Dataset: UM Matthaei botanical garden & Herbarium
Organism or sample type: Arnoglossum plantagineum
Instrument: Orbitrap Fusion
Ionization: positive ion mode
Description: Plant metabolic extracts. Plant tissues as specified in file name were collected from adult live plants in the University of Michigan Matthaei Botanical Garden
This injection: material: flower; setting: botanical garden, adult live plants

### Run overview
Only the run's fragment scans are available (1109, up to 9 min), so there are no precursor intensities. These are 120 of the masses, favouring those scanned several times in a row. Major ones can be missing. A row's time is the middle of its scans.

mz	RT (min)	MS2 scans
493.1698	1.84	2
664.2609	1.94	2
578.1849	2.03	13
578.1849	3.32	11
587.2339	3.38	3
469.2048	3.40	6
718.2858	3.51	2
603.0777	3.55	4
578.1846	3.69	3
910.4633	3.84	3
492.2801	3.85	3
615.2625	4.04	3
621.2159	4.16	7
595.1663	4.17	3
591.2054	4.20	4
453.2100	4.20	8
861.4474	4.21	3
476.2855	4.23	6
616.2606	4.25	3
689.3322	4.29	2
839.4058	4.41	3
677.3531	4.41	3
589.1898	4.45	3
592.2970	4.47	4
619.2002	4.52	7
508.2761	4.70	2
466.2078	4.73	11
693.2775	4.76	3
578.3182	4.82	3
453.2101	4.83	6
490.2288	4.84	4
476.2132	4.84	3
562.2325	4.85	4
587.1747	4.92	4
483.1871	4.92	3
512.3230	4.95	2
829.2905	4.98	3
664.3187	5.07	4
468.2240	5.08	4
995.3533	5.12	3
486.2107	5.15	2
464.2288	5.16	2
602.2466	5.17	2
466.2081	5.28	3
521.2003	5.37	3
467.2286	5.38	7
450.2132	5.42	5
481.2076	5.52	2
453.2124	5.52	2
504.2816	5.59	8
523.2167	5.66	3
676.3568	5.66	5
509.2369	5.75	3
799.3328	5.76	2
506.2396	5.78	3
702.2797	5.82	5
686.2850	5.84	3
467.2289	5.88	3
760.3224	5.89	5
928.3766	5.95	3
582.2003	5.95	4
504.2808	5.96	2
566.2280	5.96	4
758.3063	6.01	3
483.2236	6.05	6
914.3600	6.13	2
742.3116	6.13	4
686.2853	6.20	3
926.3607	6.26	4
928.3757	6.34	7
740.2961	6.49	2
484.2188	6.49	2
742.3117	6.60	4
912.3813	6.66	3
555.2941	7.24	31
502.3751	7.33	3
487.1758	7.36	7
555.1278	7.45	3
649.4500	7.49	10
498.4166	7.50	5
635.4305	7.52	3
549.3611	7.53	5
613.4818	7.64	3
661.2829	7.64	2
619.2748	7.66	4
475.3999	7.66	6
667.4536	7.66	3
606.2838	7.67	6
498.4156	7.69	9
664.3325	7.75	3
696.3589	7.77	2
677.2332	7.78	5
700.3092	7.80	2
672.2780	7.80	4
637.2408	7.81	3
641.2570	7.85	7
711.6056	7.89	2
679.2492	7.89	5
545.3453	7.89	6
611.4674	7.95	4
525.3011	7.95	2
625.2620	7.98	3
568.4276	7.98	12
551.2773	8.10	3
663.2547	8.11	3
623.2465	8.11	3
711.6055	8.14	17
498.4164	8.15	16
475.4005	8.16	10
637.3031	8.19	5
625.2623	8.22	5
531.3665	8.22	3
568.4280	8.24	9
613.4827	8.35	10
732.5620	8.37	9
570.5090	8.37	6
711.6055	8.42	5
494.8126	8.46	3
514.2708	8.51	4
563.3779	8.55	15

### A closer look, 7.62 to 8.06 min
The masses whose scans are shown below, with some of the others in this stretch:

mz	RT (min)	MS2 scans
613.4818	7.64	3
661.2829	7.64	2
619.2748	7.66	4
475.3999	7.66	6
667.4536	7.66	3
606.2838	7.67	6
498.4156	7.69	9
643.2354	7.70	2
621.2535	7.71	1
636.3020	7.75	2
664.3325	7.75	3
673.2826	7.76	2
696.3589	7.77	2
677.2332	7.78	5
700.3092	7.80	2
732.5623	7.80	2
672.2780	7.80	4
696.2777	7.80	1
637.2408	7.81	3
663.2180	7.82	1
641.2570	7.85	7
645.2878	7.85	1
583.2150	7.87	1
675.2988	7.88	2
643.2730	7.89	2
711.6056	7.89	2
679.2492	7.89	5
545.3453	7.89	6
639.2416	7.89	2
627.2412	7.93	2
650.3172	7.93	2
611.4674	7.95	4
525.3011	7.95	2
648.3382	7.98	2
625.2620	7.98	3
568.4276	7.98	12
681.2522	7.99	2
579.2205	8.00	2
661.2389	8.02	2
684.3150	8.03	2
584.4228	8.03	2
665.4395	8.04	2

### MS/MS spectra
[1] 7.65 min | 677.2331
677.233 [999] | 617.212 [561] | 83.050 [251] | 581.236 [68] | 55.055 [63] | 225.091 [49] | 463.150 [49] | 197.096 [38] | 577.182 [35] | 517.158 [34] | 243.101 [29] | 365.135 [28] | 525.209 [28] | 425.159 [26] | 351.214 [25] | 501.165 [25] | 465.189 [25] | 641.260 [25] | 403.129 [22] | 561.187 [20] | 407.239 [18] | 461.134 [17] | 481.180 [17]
Likely formula C32H43ClO12 ([M+Na]+, ion C32H43ClNaO12+). (p = 0.75).
Peak formulas, by exact mass: 677.233 precursor; 641.260 C32H42NaO12+ (HCl lost); 617.212 C30H39ClNaO10+ (C2H4O2 lost); 517.158 C25H31ClNaO8+; 501.165 C25H31ClNaO7+; 463.150 C22H29ClNaO7+; 351.214 C18H32NaO5+; 243.101 C15H15O3+; 225.091 C15H13O2+; 197.096 C14H13O+; 83.050 C5H7O+; 55.055 C4H7+

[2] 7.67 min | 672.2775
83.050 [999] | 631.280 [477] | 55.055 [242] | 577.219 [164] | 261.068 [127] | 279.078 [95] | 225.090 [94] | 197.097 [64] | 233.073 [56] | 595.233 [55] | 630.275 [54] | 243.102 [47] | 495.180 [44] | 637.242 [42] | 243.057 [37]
Comes out with scan 1, and the two masses fit one molecule, C32H43ClO12, as [M+Na]+ there and [M+NH4]+ here. That would make the ion C32H47ClNO12+.
Peak formulas, by exact mass: 637.242 C32H42ClO11+ (H2O + NH3 lost); 595.233 C30H40ClO10+ (C2H7NO2 lost); 577.219 C30H38ClO9+; 495.180 C25H32ClO8+; 279.078 C15H16ClO3+; 261.068 C15H14ClO2+; 243.102 C15H15O3+; 233.073 C14H14ClO+; 225.090 C9H18ClO4+; 197.097 C14H13O+; 83.050 C5H7O+; 55.055 C4H7+

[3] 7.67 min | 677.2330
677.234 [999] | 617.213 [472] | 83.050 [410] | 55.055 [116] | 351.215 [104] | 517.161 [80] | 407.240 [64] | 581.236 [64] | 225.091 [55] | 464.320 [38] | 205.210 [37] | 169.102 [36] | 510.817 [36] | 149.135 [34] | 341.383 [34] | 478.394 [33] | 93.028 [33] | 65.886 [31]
Likely formula C32H43ClO12 ([M+Na]+, ion C32H43ClNaO12+). (p = 0.73).
Peak formulas, by exact mass: 677.234 precursor; 617.213 C30H39ClNaO10+ (C2H4O2 lost); 407.240 C21H36NaO6+; 225.091 C15H13O2+; 169.102 C13H13+; 83.050 C5H7O+; 55.055 C4H7+

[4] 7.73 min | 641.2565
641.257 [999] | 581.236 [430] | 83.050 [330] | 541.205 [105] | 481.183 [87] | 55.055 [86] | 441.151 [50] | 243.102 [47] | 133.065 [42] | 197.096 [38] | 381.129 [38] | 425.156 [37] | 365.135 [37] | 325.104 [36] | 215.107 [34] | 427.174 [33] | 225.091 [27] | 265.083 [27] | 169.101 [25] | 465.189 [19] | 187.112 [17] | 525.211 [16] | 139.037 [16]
Likely formula C32H42O12 ([M+Na]+, ion C32H42NaO12+). (p = 0.98).
Peak formulas, by exact mass: 641.257 precursor; 581.236 C30H38NaO10+ (C2H4O2 lost); 481.183 C25H30NaO8+; 441.151 C22H26NaO8+; 425.156 C22H26NaO7+; 365.135 C20H22NaO5+; 325.104 C17H18NaO5+; 265.083 C15H14NaO3+; 243.102 C15H15O3+; 225.091 C15H13O2+; 215.107 C14H15O2+; 197.096 C14H13O+; 169.101 C13H13+; 133.065 C9H9O+; 83.050 C5H7O+; 55.055 C4H7+
Chance of each structure for C32H42O12 [M+Na]+: CC=C(C)C(=O)OC1C(C)=C2C(C1OC(=O)C=C(C)C)C(C)(OC(C)=O)CC(OC(=O)C(C)=CC)C1(O)C2OC(=O)C1(C)O 0.13; CC=C(C)C(=O)OC1C(C)=C2C(C1OC(=O)C(C)=CC)C(C)(OC(C)=O)CC(OC(=O)C=C(C)C)C1(O)C2OC(=O)C1(C)O 0.05; none of these 0.82

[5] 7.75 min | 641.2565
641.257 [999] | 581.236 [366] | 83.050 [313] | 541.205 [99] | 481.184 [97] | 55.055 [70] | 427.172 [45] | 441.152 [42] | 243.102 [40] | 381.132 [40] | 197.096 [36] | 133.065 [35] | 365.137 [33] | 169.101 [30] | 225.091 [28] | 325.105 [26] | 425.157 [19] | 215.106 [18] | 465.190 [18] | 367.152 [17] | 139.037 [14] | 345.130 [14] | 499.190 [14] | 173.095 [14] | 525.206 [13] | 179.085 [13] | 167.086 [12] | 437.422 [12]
Likely formula C32H42O12 ([M+Na]+, ion C32H42NaO12+). (p = 0.99).
Peak formulas, by exact mass: 641.257 precursor; 581.236 C30H38NaO10+ (C2H4O2 lost); 441.152 C22H26NaO8+; 427.172 C22H28NaO7+; 425.157 C22H26NaO7+; 381.132 C20H22NaO6+; 367.152 C20H24NaO5+; 325.105 C17H18NaO5+; 243.102 C15H15O3+; 225.091 C15H13O2+; 215.106 C14H15O2+; 197.096 C14H13O+; 169.101 C13H13+; 133.065 C9H9O+; 83.050 C5H7O+; 55.055 C4H7+
Chance of each structure for C32H42O12 [M+Na]+: CC=C(C)C(=O)OC1C(C)=C2C(C1OC(=O)C=C(C)C)C(C)(OC(C)=O)CC(OC(=O)C(C)=CC)C1(O)C2OC(=O)C1(C)O 0.13; CC=C(C)C(=O)OC1C(C)=C2C(C1OC(=O)C(C)=CC)C(C)(OC(C)=O)CC(OC(=O)C=C(C)C)C1(O)C2OC(=O)C1(C)O 0.05; none of these 0.82

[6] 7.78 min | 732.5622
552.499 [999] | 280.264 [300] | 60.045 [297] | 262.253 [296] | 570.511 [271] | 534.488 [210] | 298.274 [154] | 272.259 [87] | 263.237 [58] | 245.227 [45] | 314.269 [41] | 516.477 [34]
Likely formula C40H77NO10 ([M+H]+, ion C40H78NO10+). (p = 0.99).
Peak formulas, by exact mass: 570.511 C34H68NO5+; 552.499 C34H66NO4+; 534.488 C34H64NO3+; 314.269 C18H36NO3+; 298.274 C18H36NO2+; 280.264 C18H34NO+; 272.259 C16H34NO2+; 263.237 C18H31O+; 262.253 C18H32N+; 245.227 C18H29+; 60.045 C2H6NO+

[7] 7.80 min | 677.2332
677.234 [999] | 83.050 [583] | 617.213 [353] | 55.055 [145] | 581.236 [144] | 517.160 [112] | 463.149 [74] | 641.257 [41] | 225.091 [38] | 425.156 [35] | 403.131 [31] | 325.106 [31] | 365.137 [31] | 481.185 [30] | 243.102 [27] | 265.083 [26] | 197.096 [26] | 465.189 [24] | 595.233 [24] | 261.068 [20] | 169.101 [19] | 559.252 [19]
Likely formula C32H43ClO12 ([M+Na]+, ion C32H43ClNaO12+). (p = 0.77).
Peak formulas, by exact mass: 677.234 precursor; 641.257 C32H42NaO12+ (HCl lost); 617.213 C30H39ClNaO10+ (C2H4O2 lost); 595.233 C30H40ClO10+ (C2H3NaO2 lost); 517.160 C25H31ClNaO8+; 463.149 C22H29ClNaO7+; 243.102 C15H15O3+; 225.091 C15H13O2+; 197.096 C14H13O+; 83.050 C5H7O+; 55.055 C4H7+

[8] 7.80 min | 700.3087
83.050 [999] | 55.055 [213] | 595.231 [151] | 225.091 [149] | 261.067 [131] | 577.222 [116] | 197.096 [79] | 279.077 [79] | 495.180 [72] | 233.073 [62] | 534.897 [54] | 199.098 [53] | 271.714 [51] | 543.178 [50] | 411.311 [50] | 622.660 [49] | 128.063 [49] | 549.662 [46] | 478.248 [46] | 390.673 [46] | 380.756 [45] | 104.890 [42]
Fragments with one fitting formula: 83.050 C5H7O+, 55.055 C4H7+.

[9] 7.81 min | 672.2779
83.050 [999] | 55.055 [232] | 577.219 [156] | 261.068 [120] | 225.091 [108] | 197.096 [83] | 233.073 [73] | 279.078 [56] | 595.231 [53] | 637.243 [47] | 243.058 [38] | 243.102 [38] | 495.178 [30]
Comes out with scan 1, and together they fit one molecule, C32H43ClO12, as [M+Na]+ there and [M+NH4]+ here. That would make the ion C32H47ClNO12+.
Peak formulas, by exact mass: 637.243 C32H42ClO11+ (H2O + NH3 lost); 595.231 C30H40ClO10+ (C2H7NO2 lost); 577.219 C30H38ClO9+; 279.078 C15H16ClO3+; 261.068 C15H14ClO2+; 233.073 C14H14ClO+; 225.091 C15H13O2+; 197.096 C14H13O+; 83.050 C5H7O+; 55.055 C4H7+

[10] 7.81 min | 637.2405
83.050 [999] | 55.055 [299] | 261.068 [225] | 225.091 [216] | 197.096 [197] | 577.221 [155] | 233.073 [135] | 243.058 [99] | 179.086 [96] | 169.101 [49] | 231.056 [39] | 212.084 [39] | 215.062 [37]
Appears at about the same time as scan 1, and the two masses fit one molecule, C32H43ClO12, as [M+Na]+ there and [M+H-H2O]+ here. From this scan alone: Mass differences fit C2H4O2 to 577.221. Fragments with one fitting formula: 83.050 C5H7O+, 55.055 C4H7+. Formula candidates: C31H42O12P+, score 0.18.

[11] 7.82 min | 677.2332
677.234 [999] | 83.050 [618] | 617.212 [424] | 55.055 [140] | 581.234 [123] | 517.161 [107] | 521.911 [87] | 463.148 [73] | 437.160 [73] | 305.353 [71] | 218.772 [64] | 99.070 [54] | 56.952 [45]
Likely formula C32H43ClO12 ([M+Na]+, ion C32H43ClNaO12+). (p = 0.74).
Peak formulas, by exact mass: 677.234 precursor; 617.212 C30H39ClNaO10+ (C2H4O2 lost); 463.148 C22H29ClNaO7+; 83.050 C5H7O+; 55.055 C4H7+

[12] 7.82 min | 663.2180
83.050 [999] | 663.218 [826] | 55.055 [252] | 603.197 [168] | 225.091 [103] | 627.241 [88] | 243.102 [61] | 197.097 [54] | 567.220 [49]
Composition C32H41KNaO11+; not identified further. This ion alone may not settle the call. (p = 0.94).
Peak formulas, by exact mass: 663.218 precursor; 603.197 C30H37KNaO9+ (C2H4O2 lost); 243.102 C15H15O3+; 225.091 C15H13O2+; 197.097 C14H13O+; 83.050 C5H7O+; 55.055 C4H7+

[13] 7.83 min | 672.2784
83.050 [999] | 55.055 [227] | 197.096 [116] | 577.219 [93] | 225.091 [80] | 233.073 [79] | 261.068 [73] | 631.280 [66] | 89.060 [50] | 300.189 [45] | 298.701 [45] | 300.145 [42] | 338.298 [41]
Comes out with scan 1, and the two masses fit one molecule, C32H43ClO12, as [M+Na]+ there and [M+NH4]+ here. That would make the ion C32H47ClNO12+.
Peak formulas, by exact mass: 577.219 C30H38ClO9+; 300.145 C14H22NO6+; 261.068 C15H14ClO2+; 233.073 C14H14ClO+; 225.091 C15H13O2+; 197.096 C14H13O+; 89.060 C4H9O2+; 83.050 C5H7O+; 55.055 C4H7+

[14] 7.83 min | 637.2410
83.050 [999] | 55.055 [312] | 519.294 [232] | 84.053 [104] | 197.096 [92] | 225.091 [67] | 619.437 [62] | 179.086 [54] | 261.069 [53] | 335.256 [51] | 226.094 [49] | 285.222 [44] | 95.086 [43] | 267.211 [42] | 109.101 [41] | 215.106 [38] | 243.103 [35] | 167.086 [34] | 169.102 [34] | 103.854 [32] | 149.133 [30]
Elutes with scan 1, and together they fit one molecule, C32H43ClO12, as [M+Na]+ there and [M+H-H2O]+ here. Without that clue: Fragments with one fitting formula: 83.050 C5H7O+, 55.055 C4H7+.

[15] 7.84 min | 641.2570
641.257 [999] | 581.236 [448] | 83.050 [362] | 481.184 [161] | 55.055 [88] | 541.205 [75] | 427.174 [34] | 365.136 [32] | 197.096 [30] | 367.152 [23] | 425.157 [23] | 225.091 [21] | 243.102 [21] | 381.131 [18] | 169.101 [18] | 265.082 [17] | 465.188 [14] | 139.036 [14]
Likely formula C32H42O12 ([M+Na]+, ion C32H42NaO12+). (p = 0.99).
Peak formulas, by exact mass: 641.257 precursor; 581.236 C30H38NaO10+ (C2H4O2 lost); 481.184 C25H30NaO8+; 425.157 C22H26NaO7+; 381.131 C20H22NaO6+; 367.152 C20H24NaO5+; 365.136 C20H22NaO5+; 243.102 C15H15O3+; 225.091 C15H13O2+; 197.096 C14H13O+; 83.050 C5H7O+; 55.055 C4H7+
Chance of each structure for C32H42O12 [M+Na]+: CC=C(C)C(=O)OC1C(C)=C2C(C1OC(=O)C=C(C)C)C(C)(OC(C)=O)CC(OC(=O)C(C)=CC)C1(O)C2OC(=O)C1(C)O 0.13; CC=C(C)C(=O)OC1C(C)=C2C(C1OC(=O)C(C)=CC)C(C)(OC(C)=O)CC(OC(=O)C=C(C)C)C1(O)C2OC(=O)C1(C)O 0.05; none of these 0.82

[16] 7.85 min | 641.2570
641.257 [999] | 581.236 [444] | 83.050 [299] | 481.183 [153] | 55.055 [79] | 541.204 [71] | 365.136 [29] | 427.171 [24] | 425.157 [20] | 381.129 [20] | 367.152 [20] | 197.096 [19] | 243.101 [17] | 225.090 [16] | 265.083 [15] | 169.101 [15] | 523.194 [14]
Likely formula C32H42O12 ([M+Na]+, ion C32H42NaO12+). (p = 1.00).
Peak formulas, by exact mass: 641.257 precursor; 581.236 C30H38NaO10+ (C2H4O2 lost); 541.204 C27H34NaO10+; 481.183 C25H30NaO8+; 427.171 C22H28NaO7+; 425.157 C22H26NaO7+; 367.152 C20H24NaO5+; 365.136 C20H22NaO5+; 197.096 C14H13O+; 83.050 C5H7O+; 55.055 C4H7+
Chance of each structure for C32H42O12 [M+Na]+: CC=C(C)C(=O)OC1C(C)=C2C(C1OC(=O)C=C(C)C)C(C)(OC(C)=O)CC(OC(=O)C(C)=CC)C1(O)C2OC(=O)C1(C)O 0.13; CC=C(C)C(=O)OC1C(C)=C2C(C1OC(=O)C(C)=CC)C(C)(OC(C)=O)CC(OC(=O)C=C(C)C)C1(O)C2OC(=O)C1(C)O 0.05; none of these 0.82

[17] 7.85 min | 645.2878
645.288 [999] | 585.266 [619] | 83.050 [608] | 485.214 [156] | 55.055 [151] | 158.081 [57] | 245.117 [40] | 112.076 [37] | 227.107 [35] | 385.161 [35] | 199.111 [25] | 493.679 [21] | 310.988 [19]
Tentative composition C32H46NaO12+. (p = 0.87).
Peak formulas, by exact mass: 645.288 precursor; 585.266 C30H42NaO10+ (C2H4O2 lost); 485.214 C25H34NaO8+; 385.161 C20H26NaO6+; 245.117 C15H17O3+; 227.107 C15H15O2+; 83.050 C5H7O+; 55.055 C4H7+
Chance of each structure for C32H46O12 [M+Na]+: thapsigargicin, CC=C(C)C(=O)OC1C(C)=C2C(C1OC(=O)CCCCC)C(C)(OC(C)=O)CC(OC(=O)CCC)C1(O)C2OC(=O)C1(C)O 0.17; none of these 0.83

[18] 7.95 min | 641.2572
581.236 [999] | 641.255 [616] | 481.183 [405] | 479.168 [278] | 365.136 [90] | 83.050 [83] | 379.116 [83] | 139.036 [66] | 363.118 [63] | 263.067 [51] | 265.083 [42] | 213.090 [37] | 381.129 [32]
Likely formula C32H42O12 ([M+Na]+, ion C32H42NaO12+). (p = 0.98). Likely class: Carboxylic acids and derivatives.
Peak formulas, by exact mass: 641.255 precursor; 581.236 C30H38NaO10+ (C2H4O2 lost); 481.183 C25H30NaO8+; 479.168 C25H28NaO8+; 379.116 C20H20NaO6+; 365.136 C20H22NaO5+; 265.083 C15H14NaO3+; 263.067 C15H12NaO3+; 139.036 C5H8NaO3+; 83.050 C5H7O+

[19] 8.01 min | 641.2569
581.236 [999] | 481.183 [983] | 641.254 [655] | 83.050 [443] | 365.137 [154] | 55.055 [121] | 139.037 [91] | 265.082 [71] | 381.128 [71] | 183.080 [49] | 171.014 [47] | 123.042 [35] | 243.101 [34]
Likely formula C32H42O12 ([M+Na]+, ion C32H42NaO12+). (p = 0.97).
Peak formulas, by exact mass: 641.254 precursor; 581.236 C30H38NaO10+ (C2H4O2 lost); 481.183 C25H30NaO8+; 365.137 C20H22NaO5+; 183.080 C13H11O+; 139.037 C5H8NaO3+; 83.050 C5H7O+; 55.055 C4H7+
Chance of each structure for C32H42O12 [M+Na]+: CC=C(C)C(=O)OC1C(C)=C2C(C1OC(=O)C=C(C)C)C(C)(OC(C)=O)CC(OC(=O)C(C)=CC)C1(O)C2OC(=O)C1(C)O 0.12; CC=C(C)C(=O)OC1C(C)=C2C(C1OC(=O)C(C)=CC)C(C)(OC(C)=O)CC(OC(=O)C=C(C)C)C1(O)C2OC(=O)C1(C)O 0.05; none of these 0.83

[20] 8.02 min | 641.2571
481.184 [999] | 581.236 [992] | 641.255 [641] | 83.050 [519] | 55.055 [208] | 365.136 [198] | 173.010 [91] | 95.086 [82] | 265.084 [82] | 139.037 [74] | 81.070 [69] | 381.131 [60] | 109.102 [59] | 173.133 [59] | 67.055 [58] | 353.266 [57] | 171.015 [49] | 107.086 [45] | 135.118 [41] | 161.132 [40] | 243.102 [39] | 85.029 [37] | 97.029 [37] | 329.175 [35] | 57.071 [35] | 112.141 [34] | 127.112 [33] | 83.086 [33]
Likely formula C32H42O12 ([M+Na]+, ion C32H42NaO12+). (p = 0.95).
Peak formulas, by exact mass: 641.255 precursor; 581.236 C30H38NaO10+ (C2H4O2 lost); 481.184 C25H30NaO8+; 381.131 C20H22NaO6+; 365.136 C20H22NaO5+; 265.084 C15H14NaO3+; 173.133 C13H17+; 139.037 C5H8NaO3+; 135.118 C10H15+; 109.102 C8H13+; 107.086 C8H11+; 95.086 C7H11+; 83.050 C5H7O+; 81.070 C6H9+; 67.055 C5H7+; 55.055 C4H7+
Chance of each structure for C32H42O12 [M+Na]+: CC=C(C)C(=O)OC1C(C)=C2C(C1OC(=O)C=C(C)C)C(C)(OC(C)=O)CC(OC(=O)C(C)=CC)C1(O)C2OC(=O)C1(C)O 0.12; CC=C(C)C(=O)OC1C(C)=C2C(C1OC(=O)C(C)=CC)C(C)(OC(C)=O)CC(OC(=O)C=C(C)C)C1(O)C2OC(=O)C1(C)O 0.05; none of these 0.83

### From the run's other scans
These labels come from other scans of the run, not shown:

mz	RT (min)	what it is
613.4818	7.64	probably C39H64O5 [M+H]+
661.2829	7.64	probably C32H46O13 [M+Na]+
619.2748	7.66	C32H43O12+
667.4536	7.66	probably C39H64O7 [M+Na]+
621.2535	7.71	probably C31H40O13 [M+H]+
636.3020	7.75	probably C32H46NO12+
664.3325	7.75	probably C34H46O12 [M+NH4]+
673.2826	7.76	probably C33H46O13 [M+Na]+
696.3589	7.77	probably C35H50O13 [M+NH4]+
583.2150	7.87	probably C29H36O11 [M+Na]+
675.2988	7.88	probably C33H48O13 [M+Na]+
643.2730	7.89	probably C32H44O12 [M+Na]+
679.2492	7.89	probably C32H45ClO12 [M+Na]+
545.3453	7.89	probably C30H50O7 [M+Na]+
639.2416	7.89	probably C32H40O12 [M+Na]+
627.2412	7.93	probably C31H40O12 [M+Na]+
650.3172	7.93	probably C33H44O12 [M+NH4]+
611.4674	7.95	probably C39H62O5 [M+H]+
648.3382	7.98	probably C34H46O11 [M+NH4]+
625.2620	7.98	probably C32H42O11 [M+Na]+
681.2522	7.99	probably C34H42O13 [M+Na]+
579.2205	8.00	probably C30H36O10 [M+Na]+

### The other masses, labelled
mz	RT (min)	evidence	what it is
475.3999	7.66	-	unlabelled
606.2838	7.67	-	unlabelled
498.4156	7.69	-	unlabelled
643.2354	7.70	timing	probably [M+Na]+ of the molecule that gives 621.2535 (C31H40O13)
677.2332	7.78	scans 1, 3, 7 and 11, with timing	probably [M+Na]+ of the molecule that gives 672.2780 (C32H43ClO12)
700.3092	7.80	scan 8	unlabelled
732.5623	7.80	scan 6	probably C40H77NO10 [M+H]+
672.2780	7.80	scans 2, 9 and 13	probably C32H43ClO12 [M+NH4]+
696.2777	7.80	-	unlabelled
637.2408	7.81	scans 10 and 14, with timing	probably [M+H-H2O]+ of the molecule that gives 672.2780 (C32H43ClO12)
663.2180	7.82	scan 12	probably C32H41KNaO11+
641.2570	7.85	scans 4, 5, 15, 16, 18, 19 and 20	probably C32H42O12 [M+Na]+
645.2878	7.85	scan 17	tentatively C32H46NaO12+
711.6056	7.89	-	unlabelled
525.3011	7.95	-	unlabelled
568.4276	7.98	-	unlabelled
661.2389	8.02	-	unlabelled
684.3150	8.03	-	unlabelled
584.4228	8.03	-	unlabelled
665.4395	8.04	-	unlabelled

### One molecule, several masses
- At 7.71 min, 2 masses probably come from one molecule, C31H40O13: 621.2535 [M+H]+ and 643.2354 [M+Na]+.
- At 7.80 min, 3 masses probably come from one molecule, C32H43ClO12: 672.2780 [M+NH4]+, 677.2332 [M+Na]+ and 637.2408 [M+H-H2O]+.